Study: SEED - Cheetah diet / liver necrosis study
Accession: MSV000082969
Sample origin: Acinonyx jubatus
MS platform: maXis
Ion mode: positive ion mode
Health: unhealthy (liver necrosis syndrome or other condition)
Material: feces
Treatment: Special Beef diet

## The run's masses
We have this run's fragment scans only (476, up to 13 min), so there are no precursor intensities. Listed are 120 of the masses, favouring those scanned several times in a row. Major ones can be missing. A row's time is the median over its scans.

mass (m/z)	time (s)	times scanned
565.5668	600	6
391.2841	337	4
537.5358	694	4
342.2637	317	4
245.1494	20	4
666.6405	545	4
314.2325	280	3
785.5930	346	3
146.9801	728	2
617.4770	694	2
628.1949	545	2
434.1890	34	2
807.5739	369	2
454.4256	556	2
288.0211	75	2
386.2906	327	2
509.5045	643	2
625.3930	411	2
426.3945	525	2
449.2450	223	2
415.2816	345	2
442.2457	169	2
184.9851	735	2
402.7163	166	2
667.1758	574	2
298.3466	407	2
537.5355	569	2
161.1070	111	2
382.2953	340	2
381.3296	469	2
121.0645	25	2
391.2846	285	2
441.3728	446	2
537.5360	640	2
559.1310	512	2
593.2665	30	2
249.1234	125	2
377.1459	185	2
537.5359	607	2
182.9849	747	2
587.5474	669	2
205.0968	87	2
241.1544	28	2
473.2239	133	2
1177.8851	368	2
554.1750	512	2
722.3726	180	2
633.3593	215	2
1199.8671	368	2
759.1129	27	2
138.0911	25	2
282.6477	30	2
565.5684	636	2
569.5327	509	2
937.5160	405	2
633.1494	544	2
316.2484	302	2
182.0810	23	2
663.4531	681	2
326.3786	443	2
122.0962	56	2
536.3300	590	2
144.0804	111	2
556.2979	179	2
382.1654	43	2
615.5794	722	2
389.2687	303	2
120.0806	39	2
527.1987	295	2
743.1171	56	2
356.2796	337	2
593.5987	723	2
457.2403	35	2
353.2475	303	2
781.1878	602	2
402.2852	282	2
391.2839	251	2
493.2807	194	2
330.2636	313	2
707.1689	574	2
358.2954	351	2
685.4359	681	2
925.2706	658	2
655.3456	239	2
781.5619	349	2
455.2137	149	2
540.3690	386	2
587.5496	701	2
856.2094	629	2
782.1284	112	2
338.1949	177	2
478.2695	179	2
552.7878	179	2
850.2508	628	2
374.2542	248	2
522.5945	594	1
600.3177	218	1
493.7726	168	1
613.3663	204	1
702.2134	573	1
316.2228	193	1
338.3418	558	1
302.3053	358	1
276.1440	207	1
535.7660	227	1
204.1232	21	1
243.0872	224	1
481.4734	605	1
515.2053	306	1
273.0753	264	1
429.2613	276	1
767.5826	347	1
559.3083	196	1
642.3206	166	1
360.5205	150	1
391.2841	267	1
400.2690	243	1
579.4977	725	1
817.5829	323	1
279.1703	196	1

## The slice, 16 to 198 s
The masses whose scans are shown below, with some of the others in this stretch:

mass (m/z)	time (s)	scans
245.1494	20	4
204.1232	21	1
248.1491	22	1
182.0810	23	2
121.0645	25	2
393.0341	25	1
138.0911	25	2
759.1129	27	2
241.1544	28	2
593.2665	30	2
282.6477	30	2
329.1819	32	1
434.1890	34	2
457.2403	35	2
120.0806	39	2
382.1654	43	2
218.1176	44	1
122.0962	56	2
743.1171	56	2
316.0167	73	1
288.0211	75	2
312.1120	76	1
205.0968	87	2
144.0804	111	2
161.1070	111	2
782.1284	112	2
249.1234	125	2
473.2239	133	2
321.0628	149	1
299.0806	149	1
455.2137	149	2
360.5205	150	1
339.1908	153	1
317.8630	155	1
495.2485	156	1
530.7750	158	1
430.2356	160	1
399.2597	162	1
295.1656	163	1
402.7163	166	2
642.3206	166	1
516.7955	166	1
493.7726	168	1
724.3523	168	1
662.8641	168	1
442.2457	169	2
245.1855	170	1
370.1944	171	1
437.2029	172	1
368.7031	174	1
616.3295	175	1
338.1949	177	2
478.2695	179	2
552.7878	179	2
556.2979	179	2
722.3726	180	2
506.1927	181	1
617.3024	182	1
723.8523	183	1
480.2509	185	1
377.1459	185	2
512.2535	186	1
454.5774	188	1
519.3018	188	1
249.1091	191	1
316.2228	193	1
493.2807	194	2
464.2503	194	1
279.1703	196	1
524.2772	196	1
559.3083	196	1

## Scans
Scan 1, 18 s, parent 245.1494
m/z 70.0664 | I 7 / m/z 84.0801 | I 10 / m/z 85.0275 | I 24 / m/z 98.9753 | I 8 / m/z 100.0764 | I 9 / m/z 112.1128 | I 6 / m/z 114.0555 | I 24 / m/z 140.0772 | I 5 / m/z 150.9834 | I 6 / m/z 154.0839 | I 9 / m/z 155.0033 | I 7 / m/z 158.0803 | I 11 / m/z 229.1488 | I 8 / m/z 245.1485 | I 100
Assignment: C11H21N2O4+; most likely C11H20N2O4 as [M+H]+. No structure assigned.

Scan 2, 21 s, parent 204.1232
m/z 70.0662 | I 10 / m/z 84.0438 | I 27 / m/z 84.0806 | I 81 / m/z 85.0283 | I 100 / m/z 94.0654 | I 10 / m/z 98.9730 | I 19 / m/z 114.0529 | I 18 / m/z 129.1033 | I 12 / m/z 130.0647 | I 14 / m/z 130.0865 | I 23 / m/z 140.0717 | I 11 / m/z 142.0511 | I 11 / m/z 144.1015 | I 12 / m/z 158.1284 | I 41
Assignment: Composition C9H18NO4+; not identified further.
Fragment ions:
144.1015 C7H14NO2+
130.0865 C6H12NO2+
94.0654 C6H8N+
85.0283 C4H5O2+
84.0806 C5H10N+
84.0438 C4H6NO+

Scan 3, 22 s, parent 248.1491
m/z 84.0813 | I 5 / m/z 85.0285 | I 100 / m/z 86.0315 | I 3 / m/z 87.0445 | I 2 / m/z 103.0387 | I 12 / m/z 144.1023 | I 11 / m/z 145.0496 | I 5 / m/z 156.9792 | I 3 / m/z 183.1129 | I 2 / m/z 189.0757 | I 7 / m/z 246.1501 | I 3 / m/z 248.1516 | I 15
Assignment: Lipid: CAR 4:0;O (C11H21NO5, [M+H]+). The places of the oxygens and of any double bond are not determined.
Fragment ions:
189.0757 C8H13O5+
145.0496 C6H9O4+
144.1023 C7H14NO2+
103.0387 C4H7O3+
85.0285 C4H5O2+
84.0813 C5H10N+

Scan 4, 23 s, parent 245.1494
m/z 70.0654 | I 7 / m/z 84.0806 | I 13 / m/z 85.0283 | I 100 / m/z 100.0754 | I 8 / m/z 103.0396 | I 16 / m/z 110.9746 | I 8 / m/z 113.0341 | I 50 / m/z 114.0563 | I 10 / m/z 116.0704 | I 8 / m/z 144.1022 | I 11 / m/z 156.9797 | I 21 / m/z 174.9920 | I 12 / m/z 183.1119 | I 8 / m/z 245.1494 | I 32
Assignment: Tentative composition C11H21N2O4+. This scan alone may not settle the call.
Fragment ions:
245.1494 C11H21N2O4+ (precursor)
183.1119 C9H15N2O2+
144.1022 C7H14NO2+
116.0704 C5H10NO2+
113.0341 C4H5N2O2+
103.0396 C4H7O3+
100.0754 C5H10NO+
85.0283 C4H5O2+
84.0806 C5H10N+
70.0654 C4H8N+

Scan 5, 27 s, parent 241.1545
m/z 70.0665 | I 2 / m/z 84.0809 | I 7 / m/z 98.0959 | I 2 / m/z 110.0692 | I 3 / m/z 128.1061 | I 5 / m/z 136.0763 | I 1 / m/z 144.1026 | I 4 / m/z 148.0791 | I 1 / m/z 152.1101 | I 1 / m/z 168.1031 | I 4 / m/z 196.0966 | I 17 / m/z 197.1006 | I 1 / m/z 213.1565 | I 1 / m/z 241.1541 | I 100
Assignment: Composition C12H21N2O3+; not identified further. This scan alone may not settle the call.
Fragment ions:
241.1541 C12H21N2O3+ (precursor)
196.0966 C10H14NO3+
136.0763 C8H10NO+
128.1061 C7H14NO+
98.0959 C6H12N+
84.0809 C5H10N+

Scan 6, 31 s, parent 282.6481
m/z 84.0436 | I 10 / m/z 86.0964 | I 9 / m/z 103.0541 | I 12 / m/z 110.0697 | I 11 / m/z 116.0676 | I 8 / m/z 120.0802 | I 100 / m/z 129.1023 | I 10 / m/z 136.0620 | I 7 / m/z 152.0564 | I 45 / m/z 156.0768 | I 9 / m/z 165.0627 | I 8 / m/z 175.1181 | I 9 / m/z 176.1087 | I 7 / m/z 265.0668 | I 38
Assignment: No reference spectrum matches. No formula scored well.

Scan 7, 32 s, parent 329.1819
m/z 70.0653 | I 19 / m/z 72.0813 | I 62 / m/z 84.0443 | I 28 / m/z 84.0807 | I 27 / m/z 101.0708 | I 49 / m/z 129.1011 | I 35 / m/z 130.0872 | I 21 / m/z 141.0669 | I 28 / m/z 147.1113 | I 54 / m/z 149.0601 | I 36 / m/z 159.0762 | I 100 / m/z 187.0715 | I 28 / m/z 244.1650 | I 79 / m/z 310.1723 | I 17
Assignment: Composition C14H25N4O5+; not identified further.
Fragment ions:
244.1650 C11H22N3O3+
187.0715 C7H11N2O4+
159.0762 C6H11N2O3+
149.0601 C9H9O2+
129.1011 C6H13N2O+
101.0708 C4H9N2O+
84.0807 C5H10N+
84.0443 C4H6NO+
72.0813 C4H10N+
70.0653 C4H8N+

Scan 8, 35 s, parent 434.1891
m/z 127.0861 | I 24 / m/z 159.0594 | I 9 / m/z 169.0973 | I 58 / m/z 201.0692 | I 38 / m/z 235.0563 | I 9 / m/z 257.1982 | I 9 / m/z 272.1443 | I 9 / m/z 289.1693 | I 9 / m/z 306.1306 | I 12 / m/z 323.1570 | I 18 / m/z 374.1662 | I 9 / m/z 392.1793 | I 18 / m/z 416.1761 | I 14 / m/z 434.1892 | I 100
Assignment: C17H32N5O4S2+; most likely C17H31N5O4S2 as [M+H]+. No structure assigned. Likely class: Carboxylic acids and derivatives.
Fragment ions:
434.1892 C17H32N5O4S2+ (precursor)
416.1761 C17H30N5O3S2+
374.1662 C15H28N5O2S2+
323.1570 C12H27N4O2S2+
306.1306 C12H24N3O2S2+
289.1693 C12H25N4O2S+
169.0973 C8H13N2O2+
127.0861 C6H11N2O+

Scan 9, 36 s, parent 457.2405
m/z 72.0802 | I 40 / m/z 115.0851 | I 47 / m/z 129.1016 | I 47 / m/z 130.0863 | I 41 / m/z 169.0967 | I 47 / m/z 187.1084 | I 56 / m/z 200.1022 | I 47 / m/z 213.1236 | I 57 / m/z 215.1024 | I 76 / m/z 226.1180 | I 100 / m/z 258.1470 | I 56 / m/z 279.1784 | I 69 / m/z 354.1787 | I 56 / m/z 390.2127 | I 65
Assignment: Tentative composition C19H33N6O7+. This spectrum alone may not be enough to confirm it.
Fragment ions:
226.1180 C10H16N3O3+
213.1236 C10H17N2O3+
200.1022 C8H14N3O3+
187.1084 C8H15N2O3+
169.0967 C8H13N2O2+
130.0863 C6H12NO2+
129.1016 C6H13N2O+
72.0802 C4H10N+

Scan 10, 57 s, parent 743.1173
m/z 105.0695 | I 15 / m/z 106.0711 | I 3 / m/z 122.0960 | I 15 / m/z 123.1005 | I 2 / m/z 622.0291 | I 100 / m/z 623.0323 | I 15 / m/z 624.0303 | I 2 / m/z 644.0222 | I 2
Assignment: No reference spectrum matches. No formula scored well. Low-mass fragments fit 122.0960 C8H12N+, 105.0695 C8H9+.

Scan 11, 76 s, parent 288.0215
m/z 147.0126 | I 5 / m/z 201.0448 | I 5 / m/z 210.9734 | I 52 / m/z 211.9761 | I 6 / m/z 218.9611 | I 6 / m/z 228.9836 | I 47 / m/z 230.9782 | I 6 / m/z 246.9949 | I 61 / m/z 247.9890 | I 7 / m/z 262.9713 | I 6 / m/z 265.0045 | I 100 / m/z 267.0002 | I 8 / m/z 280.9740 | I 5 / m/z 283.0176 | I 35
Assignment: Reads as metal adduct ion.

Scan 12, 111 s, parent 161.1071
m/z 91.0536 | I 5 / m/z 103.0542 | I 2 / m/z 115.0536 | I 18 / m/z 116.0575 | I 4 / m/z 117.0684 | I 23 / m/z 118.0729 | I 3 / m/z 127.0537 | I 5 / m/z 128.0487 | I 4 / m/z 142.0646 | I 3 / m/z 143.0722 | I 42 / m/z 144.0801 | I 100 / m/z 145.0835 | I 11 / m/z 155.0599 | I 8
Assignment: [M+H]+ of C10H12N2, probably Tryptamine, NCCc1c[nH]c2ccccc12.
Fragment ions:
144.0801 C10H10N+
143.0722 C10H9N+•
115.0536 C9H7+
91.0536 C7H7+
Ranked candidates for C10H12N2 [M+H]+:
Tryptamine, NCCc1c[nH]c2ccccc12 (0.83)
none of these (0.17)

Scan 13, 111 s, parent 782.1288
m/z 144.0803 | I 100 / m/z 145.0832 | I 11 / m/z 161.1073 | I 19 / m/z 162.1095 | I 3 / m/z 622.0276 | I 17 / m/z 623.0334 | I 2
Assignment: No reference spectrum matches. No formula scored well. Low-mass fragments fit 161.1073 C10H13N2+, 144.0803 C10H10N+.

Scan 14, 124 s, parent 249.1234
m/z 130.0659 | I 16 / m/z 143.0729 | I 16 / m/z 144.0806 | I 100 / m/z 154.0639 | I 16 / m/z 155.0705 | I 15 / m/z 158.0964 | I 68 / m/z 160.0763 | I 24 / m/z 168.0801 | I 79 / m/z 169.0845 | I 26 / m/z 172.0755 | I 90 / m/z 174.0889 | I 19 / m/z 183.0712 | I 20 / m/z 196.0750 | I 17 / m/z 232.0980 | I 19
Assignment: C13H17N2O3+; most likely C13H16N2O3 as [M+H]+. No structure assigned.
Fragment ions:
196.0750 C13H10NO+
172.0755 C11H10NO+
168.0801 C12H10N+
160.0763 C10H10NO+
158.0964 C11H12N+
155.0705 C8H11O3+
154.0639 C11H8N+
144.0806 C10H10N+
143.0729 C10H9N+•
Ranked candidates for C13H16N2O3 [M+H]+:
2-amino-3-[2-(2-hydroxyethyl)-1H-indol-3-yl]propanoic acid, NC(Cc1c(CCO)[nH]c2ccccc12)C(=O)O (0.26)
NC(CC12COCC1Nc1ccccc12)C(=O)O (0.06)
NC(CC12CCOC1Nc1ccccc12)C(=O)O (0.04)
NC(CC12OCCC1Nc1ccccc12)C(=O)O (0.04)
none of these (0.60)

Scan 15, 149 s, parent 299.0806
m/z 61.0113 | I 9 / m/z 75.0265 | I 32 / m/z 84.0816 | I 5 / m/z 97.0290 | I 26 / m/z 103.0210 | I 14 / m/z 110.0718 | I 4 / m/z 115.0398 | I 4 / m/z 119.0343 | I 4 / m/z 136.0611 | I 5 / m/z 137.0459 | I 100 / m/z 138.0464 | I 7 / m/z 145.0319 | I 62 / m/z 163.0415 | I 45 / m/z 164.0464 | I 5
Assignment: C11H14N4O4S, seen as [M+H]+. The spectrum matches 5'-Methylthioinosine, CSCC1OC(n2cnc3c(=O)[nH]cnc32)C(O)C1O (MSI level 2).
Fragment ions:
163.0415 C6H11O3S+ (*C1OC(CSC)C(O)C1O)
145.0319 C6H9O2S+
137.0459 C5H5N4O+ (*n1cnc2c(=O)[nH]cnc21)
103.0210 C4H7OS+
97.0290 C5H5O2+
75.0265 C3H7S+

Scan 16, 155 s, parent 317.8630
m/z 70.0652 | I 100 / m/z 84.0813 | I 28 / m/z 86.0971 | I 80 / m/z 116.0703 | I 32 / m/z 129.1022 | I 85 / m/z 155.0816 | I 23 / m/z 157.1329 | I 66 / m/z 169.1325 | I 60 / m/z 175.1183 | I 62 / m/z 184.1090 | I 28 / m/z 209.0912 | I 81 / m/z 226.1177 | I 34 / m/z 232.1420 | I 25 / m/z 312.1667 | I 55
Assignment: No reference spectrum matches. No formula scored well. Low-mass fragments fit 116.0703 C5H10NO2+, 86.0971 C5H12N+, 84.0813 C5H10N+, 70.0652 C4H8N+. Possible markers: 86.0971 (leucine or isoleucine immonium), 84.0813 (lysine or pipecolate immonium), 70.0652 (proline immonium).

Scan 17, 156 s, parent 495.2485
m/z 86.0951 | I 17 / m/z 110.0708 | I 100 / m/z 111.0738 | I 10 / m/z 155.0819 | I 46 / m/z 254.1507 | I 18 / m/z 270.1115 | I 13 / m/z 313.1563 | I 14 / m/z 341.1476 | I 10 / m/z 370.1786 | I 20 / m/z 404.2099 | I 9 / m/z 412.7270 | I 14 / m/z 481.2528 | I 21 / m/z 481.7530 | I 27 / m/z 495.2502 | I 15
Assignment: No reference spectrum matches. No formula scored well. Low-mass fragments fit 110.0708 C5H8N3+. Possible markers: 110.0708 (histidine immonium).

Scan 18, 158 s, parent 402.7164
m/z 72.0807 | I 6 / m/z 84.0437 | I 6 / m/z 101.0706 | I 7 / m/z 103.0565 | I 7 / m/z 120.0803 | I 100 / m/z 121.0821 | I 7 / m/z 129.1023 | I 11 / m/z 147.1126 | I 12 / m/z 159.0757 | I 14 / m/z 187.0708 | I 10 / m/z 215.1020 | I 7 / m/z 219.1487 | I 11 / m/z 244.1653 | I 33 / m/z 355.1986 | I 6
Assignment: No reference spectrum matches. No formula scored well. Low-mass fragments fit 159.0757 C6H11N2O3+, 147.1126 C6H15N2O2+, 129.1023 C6H13N2O+, 120.0803 C8H10N+, 101.0706 C4H9N2O+, 84.0437 C4H6NO+, 72.0807 C4H10N+. Possible markers: 120.0803 (phenylalanine immonium).

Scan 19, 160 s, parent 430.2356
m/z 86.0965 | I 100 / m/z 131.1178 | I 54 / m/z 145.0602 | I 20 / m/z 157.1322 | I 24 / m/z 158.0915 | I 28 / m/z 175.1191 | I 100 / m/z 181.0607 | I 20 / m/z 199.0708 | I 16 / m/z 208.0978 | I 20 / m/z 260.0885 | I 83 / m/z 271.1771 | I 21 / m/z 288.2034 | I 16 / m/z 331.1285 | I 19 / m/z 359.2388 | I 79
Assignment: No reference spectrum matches. No formula scored well. Low-mass fragments fit 158.0915 C6H12N3O2+, 145.0602 C5H9N2O3+, 131.1178 C6H15N2O+, 86.0965 C5H12N+. Possible markers: 86.0965 (leucine or isoleucine immonium).

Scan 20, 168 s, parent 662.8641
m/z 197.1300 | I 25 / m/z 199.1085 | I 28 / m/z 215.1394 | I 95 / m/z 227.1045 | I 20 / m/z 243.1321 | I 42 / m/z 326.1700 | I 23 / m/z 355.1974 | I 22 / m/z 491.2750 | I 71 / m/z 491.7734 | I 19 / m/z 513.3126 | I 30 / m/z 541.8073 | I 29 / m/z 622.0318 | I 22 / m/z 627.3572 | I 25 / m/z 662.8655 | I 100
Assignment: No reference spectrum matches. No formula scored well.

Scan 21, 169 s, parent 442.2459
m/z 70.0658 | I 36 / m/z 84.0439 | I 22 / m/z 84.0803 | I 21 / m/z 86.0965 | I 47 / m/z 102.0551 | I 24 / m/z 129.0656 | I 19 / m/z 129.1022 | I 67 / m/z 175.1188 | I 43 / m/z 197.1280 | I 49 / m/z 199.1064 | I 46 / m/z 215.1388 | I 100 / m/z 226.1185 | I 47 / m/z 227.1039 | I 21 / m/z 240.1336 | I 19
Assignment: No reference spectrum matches. No formula scored well. Low-mass fragments fit 129.1022 C6H13N2O+, 129.0656 C5H9N2O2+, 102.0551 C4H8NO2+, 86.0965 C5H12N+, 84.0803 C5H10N+, 84.0439 C4H6NO+, 70.0658 C4H8N+. Possible markers: 86.0965 (leucine or isoleucine immonium), 84.0803 (lysine or pipecolate immonium), 84.0439 (glutamate or glutamine fragment).

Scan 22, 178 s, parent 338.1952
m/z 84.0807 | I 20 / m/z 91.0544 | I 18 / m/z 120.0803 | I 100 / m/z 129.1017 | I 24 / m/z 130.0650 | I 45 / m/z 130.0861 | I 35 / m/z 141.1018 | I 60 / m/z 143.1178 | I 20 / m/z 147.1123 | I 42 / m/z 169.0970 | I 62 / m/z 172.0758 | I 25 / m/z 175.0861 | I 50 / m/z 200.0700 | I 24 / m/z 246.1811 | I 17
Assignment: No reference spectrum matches. No formula scored well. Low-mass fragments fit 147.1123 C6H15N2O2+, 143.1178 C7H15N2O+, 130.0861 C6H12NO2+, 130.0650 C9H8N+, 120.0803 C8H10N+, 91.0544 C7H7+, 84.0807 C5H10N+. Possible markers: 130.0650 (indole methylene), 120.0803 (phenylalanine immonium), 91.0544 (benzyl or tropylium).

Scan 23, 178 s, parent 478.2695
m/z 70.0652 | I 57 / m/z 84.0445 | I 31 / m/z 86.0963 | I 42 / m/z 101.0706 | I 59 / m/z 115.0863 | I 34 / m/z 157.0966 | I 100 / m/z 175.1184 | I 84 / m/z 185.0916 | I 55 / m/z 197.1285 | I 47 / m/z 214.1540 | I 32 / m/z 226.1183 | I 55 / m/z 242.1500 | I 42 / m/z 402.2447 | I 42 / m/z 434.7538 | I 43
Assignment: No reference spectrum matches. No formula scored well. Low-mass fragments fit 115.0863 C5H11N2O+, 101.0706 C4H9N2O+, 86.0963 C5H12N+, 84.0445 C4H6NO+, 70.0652 C4H8N+. Possible markers: 86.0963 (leucine or isoleucine immonium), 84.0445 (glutamate or glutamine fragment), 70.0652 (proline immonium).

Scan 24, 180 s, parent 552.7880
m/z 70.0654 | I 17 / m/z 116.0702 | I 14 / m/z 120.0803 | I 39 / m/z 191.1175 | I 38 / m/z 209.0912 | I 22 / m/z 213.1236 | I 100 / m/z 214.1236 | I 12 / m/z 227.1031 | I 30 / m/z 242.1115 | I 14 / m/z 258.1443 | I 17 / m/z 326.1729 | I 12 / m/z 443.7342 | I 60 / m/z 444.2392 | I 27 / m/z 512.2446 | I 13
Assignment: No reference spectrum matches. No formula scored well. Low-mass fragments fit 120.0803 C8H10N+, 116.0702 C5H10NO2+, 70.0654 C4H8N+. Possible markers: 120.0803 (phenylalanine immonium), 70.0654 (proline immonium).

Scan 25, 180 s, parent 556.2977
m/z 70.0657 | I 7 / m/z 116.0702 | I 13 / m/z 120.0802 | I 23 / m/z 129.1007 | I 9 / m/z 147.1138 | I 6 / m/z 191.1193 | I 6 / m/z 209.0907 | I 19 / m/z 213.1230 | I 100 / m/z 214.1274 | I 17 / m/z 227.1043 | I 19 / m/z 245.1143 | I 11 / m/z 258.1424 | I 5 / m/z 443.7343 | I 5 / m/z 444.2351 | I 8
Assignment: C25H42N5O9+; most likely C25H41N5O9 as [M+H]+. No structure assigned. This scan alone may not settle the call.
Fragment ions:
245.1143 C13H15N3O2+•
227.1043 C13H13N3O+•
213.1230 C10H17N2O3+
209.0907 C10H13N2O3+
120.0802 C8H10N+
116.0702 C5H10NO2+
70.0657 C4H8N+
Ranked candidates for C25H41N5O9 [M+H]+:
CC(=O)NC(C(=O)NC(C(=O)NC(C(=O)N1CCCC1C(=O)N1CCCC1C(=O)O)C(C)C)C(C)O)C(C)O (in silico) (0.19)
none of these (0.81)

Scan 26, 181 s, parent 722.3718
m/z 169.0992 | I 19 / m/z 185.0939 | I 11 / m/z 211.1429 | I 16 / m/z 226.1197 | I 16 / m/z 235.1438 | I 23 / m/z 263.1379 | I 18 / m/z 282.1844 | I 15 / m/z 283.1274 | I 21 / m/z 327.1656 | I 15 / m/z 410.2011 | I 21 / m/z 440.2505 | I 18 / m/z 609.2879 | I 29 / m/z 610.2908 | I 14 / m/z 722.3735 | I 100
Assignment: Tentative composition C33H52N7O11+.
Fragment ions:
722.3735 C33H52N7O11+ (precursor)
283.1274 C13H19N2O5+
282.1844 C19H24NO+
263.1379 C14H19N2O3+
235.1438 C13H19N2O2+
211.1429 C11H19N2O2+
185.0939 C11H11N3+•

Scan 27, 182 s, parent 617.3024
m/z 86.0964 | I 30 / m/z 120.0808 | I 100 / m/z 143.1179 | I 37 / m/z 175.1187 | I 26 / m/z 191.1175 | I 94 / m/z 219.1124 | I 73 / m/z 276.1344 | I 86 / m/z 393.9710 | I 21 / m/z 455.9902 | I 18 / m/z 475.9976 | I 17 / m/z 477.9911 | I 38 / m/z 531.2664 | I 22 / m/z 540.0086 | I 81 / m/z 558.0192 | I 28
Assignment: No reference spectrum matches. No formula scored well. Low-mass fragments fit 143.1179 C7H15N2O+, 120.0808 C8H10N+, 86.0964 C5H12N+. Possible markers: 120.0808 (phenylalanine immonium), 86.0964 (leucine or isoleucine immonium).

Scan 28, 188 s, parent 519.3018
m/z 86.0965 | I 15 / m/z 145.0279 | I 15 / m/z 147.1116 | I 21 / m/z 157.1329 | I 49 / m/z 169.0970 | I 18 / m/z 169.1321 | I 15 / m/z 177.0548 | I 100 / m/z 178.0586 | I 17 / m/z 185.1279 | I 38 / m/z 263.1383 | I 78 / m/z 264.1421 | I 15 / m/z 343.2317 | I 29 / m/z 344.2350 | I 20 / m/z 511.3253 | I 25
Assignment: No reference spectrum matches. No formula scored well. Low-mass fragments fit 147.1116 C6H15N2O2+, 86.0965 C5H12N+. Possible markers: 86.0965 (leucine or isoleucine immonium).

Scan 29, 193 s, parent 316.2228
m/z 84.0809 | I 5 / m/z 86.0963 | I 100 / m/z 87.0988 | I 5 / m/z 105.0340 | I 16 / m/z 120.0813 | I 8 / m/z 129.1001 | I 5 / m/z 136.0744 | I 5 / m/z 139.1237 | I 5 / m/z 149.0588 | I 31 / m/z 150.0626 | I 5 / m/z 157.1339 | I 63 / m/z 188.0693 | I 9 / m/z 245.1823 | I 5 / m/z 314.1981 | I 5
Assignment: C15H30N3O4+; most likely C15H29N3O4 as [M+H]+. No structure assigned.
Fragment ions:
157.1339 C8H17N2O+
149.0588 C9H9O2+
136.0744 C8H10NO+
120.0813 C8H10N+
105.0340 C7H5O+
86.0963 C5H12N+
84.0809 C5H10N+
Ranked candidates for C15H29N3O4 [M+H]+:
Ala-Leu-Leu, CC(C)CC(NC(=O)C(CC(C)C)NC(=O)C(C)N)C(=O)O (0.12)
Ala-Leu-Ile, CCC(C)C(NC(=O)C(CC(C)C)NC(=O)C(C)N)C(=O)O (0.05)
Ala-Ile-Ile, CCC(C)C(NC(=O)C(NC(=O)C(C)N)C(C)CC)C(=O)O (0.04)
Ala-Ile-Leu, CCC(C)C(NC(=O)C(C)N)C(=O)NC(CC(C)C)C(=O)O (0.04)
none of these (0.75)

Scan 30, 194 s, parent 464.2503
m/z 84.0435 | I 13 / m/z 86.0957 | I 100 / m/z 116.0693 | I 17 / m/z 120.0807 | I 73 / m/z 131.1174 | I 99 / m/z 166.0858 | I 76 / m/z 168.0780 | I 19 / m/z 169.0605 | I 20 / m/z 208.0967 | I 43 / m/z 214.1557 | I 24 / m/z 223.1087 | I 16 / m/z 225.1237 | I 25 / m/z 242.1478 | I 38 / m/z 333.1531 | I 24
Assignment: C22H34N5O6+; most likely C22H33N5O6 as [M+H]+. No structure assigned. Likely class: Polypeptides.
Fragment ions:
225.1237 C11H17N2O3+
223.1087 C14H13N3+•
208.0967 C11H14NO3+
169.0605 C7H9N2O3+
168.0780 C9H12O3+•
166.0858 C9H12NO2+
131.1174 C6H15N2O+
120.0807 C8H10N+
86.0957 C5H12N+
84.0435 C4H6NO+
Ranked candidates for C22H33N5O6 [M+H]+:
CC(C)CC(N)C(=O)NC(CCC(N)=O)C(=O)NCC(=O)NC(Cc1ccccc1)C(=O)O (in silico) (0.19)
none of these (0.81)

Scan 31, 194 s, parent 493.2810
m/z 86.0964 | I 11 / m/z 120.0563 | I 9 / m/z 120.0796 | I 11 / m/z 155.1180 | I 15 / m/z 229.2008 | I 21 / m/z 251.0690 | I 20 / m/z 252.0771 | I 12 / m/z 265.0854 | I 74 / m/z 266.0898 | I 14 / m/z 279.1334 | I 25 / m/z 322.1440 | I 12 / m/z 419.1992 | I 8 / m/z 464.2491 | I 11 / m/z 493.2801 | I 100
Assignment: C28H37N4O4+; most likely C28H36N4O4 as [M+H]+. No structure assigned.
Fragment ions:
493.2801 C28H37N4O4+ (precursor)
322.1440 C20H20NO3+
279.1334 C14H19N2O4+
265.0854 C17H13O3+
252.0771 C14H10N3O2+
251.0690 C16H11O3+
229.2008 C11H25N4O+
155.1180 C8H15N2O+
120.0796 C8H10N+
86.0964 C5H12N+
Ranked candidates for C28H36N4O4 [M+H]+:
O=C1C2c3cc(ccc3OC2c2ccc(O)cc2)C2CC(O)=NCCCN1CCCCNCCCN2 (0.27)
O=C1CC2NCCCNCCCCN(CCCN1)C(=O)C=Cc1ccc(O)c(c1)Oc1ccc2cc1 (0.15)
O=C1CC2NCCCNCCCCN(CCCN1)C(=O)C1c3c(cccc32)OC1c1ccc(O)cc1 (0.14)
none of these (0.44)

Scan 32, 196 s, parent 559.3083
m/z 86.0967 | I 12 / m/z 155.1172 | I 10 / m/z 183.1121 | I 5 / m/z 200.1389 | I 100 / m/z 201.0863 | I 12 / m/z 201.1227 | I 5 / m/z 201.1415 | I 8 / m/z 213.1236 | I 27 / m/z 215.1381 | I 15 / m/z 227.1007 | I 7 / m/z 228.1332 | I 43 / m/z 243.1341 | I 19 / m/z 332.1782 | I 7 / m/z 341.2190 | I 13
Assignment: C24H43N6O9+; most likely C24H42N6O9 as [M+H]+. No structure assigned.
Fragment ions:
332.1782 C9H26N5O8+
228.1332 C10H18N3O3+
215.1381 C10H19N2O3+
213.1236 C10H17N2O3+
201.1227 C9H17N2O3+
201.0863 C8H13N2O4+
200.1389 C9H18N3O2+
183.1121 C9H15N2O2+
155.1172 C8H15N2O+
86.0967 C5H12N+

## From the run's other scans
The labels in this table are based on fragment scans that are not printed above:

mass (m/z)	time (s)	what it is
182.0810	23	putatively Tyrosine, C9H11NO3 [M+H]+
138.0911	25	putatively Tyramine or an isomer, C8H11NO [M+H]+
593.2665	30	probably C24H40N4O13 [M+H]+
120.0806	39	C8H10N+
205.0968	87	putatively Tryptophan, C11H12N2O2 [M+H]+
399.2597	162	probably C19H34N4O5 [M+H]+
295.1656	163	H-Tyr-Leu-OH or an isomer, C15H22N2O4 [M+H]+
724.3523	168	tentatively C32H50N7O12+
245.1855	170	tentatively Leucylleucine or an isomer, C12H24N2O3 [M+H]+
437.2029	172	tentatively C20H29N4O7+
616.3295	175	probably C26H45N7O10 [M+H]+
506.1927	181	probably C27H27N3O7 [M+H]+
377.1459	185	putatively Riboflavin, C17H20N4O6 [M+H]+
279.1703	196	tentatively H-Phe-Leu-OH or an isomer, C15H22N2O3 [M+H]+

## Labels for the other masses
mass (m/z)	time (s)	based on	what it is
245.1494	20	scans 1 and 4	probably C11H20N2O4 [M+H]+
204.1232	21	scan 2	C9H18NO4+
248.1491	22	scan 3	CAR 4:0;O, C11H21NO5 [M+H]+
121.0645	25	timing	probably [M+H-NH3]+ of the molecule that gives 138.0911 (putatively Tyramine or an isomer)
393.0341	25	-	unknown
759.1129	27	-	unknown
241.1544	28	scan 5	probably C12H21N2O3+
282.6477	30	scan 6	unknown
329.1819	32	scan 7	C14H25N4O5+
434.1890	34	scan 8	probably C17H31N5O4S2 [M+H]+
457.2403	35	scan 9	tentatively C19H33N6O7+
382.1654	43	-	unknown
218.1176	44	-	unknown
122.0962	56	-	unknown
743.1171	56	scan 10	unknown
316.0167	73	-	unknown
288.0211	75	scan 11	probably a metal adduct ion
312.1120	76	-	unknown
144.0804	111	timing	probably [M+H-NH3]+ of the molecule that gives 161.1070 (likely Tryptamine)
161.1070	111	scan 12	likely Tryptamine, C10H12N2 [M+H]+
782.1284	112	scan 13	unknown
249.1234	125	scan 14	probably C13H16N2O3 [M+H]+
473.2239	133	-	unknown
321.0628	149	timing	probably [M+Na]+ of the molecule that gives 299.0806 (putatively 5'-Methylthioinosine)
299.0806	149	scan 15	putatively 5'-Methylthioinosine, C11H14N4O4S [M+H]+
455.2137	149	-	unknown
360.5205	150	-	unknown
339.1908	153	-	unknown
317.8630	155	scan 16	unknown
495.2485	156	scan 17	unknown
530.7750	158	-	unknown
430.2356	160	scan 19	unknown
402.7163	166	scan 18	unknown
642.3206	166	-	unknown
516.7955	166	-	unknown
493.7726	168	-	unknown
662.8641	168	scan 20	unknown
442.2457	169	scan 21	unknown
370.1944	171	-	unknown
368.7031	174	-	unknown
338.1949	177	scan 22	unknown
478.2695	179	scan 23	unknown
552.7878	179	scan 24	unknown
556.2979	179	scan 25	probably C25H41N5O9 [M+H]+
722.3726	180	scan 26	tentatively C33H52N7O11+
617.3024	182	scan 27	unknown
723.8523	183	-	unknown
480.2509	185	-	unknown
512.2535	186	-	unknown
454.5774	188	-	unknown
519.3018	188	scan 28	unknown
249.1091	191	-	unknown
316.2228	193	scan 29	probably C15H29N3O4 [M+H]+
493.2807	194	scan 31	probably C28H36N4O4 [M+H]+
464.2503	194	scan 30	probably C22H33N5O6 [M+H]+
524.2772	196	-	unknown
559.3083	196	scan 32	probably C24H42N6O9 [M+H]+

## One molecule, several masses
- At 25 s, 2 masses probably come from one molecule, putatively Tyramine or an isomer (C8H11NO): 138.0911 [M+H]+ and 121.0645 [M+H-NH3]+.
- At 111 s, 2 masses probably come from one molecule, likely Tryptamine (C10H12N2): 161.1070 [M+H]+ and 144.0804 [M+H-NH3]+.
- At 149 s, 2 masses probably come from one molecule, putatively 5'-Methylthioinosine (C11H14N4O4S): 299.0806 [M+H]+ and 321.0628 [M+Na]+.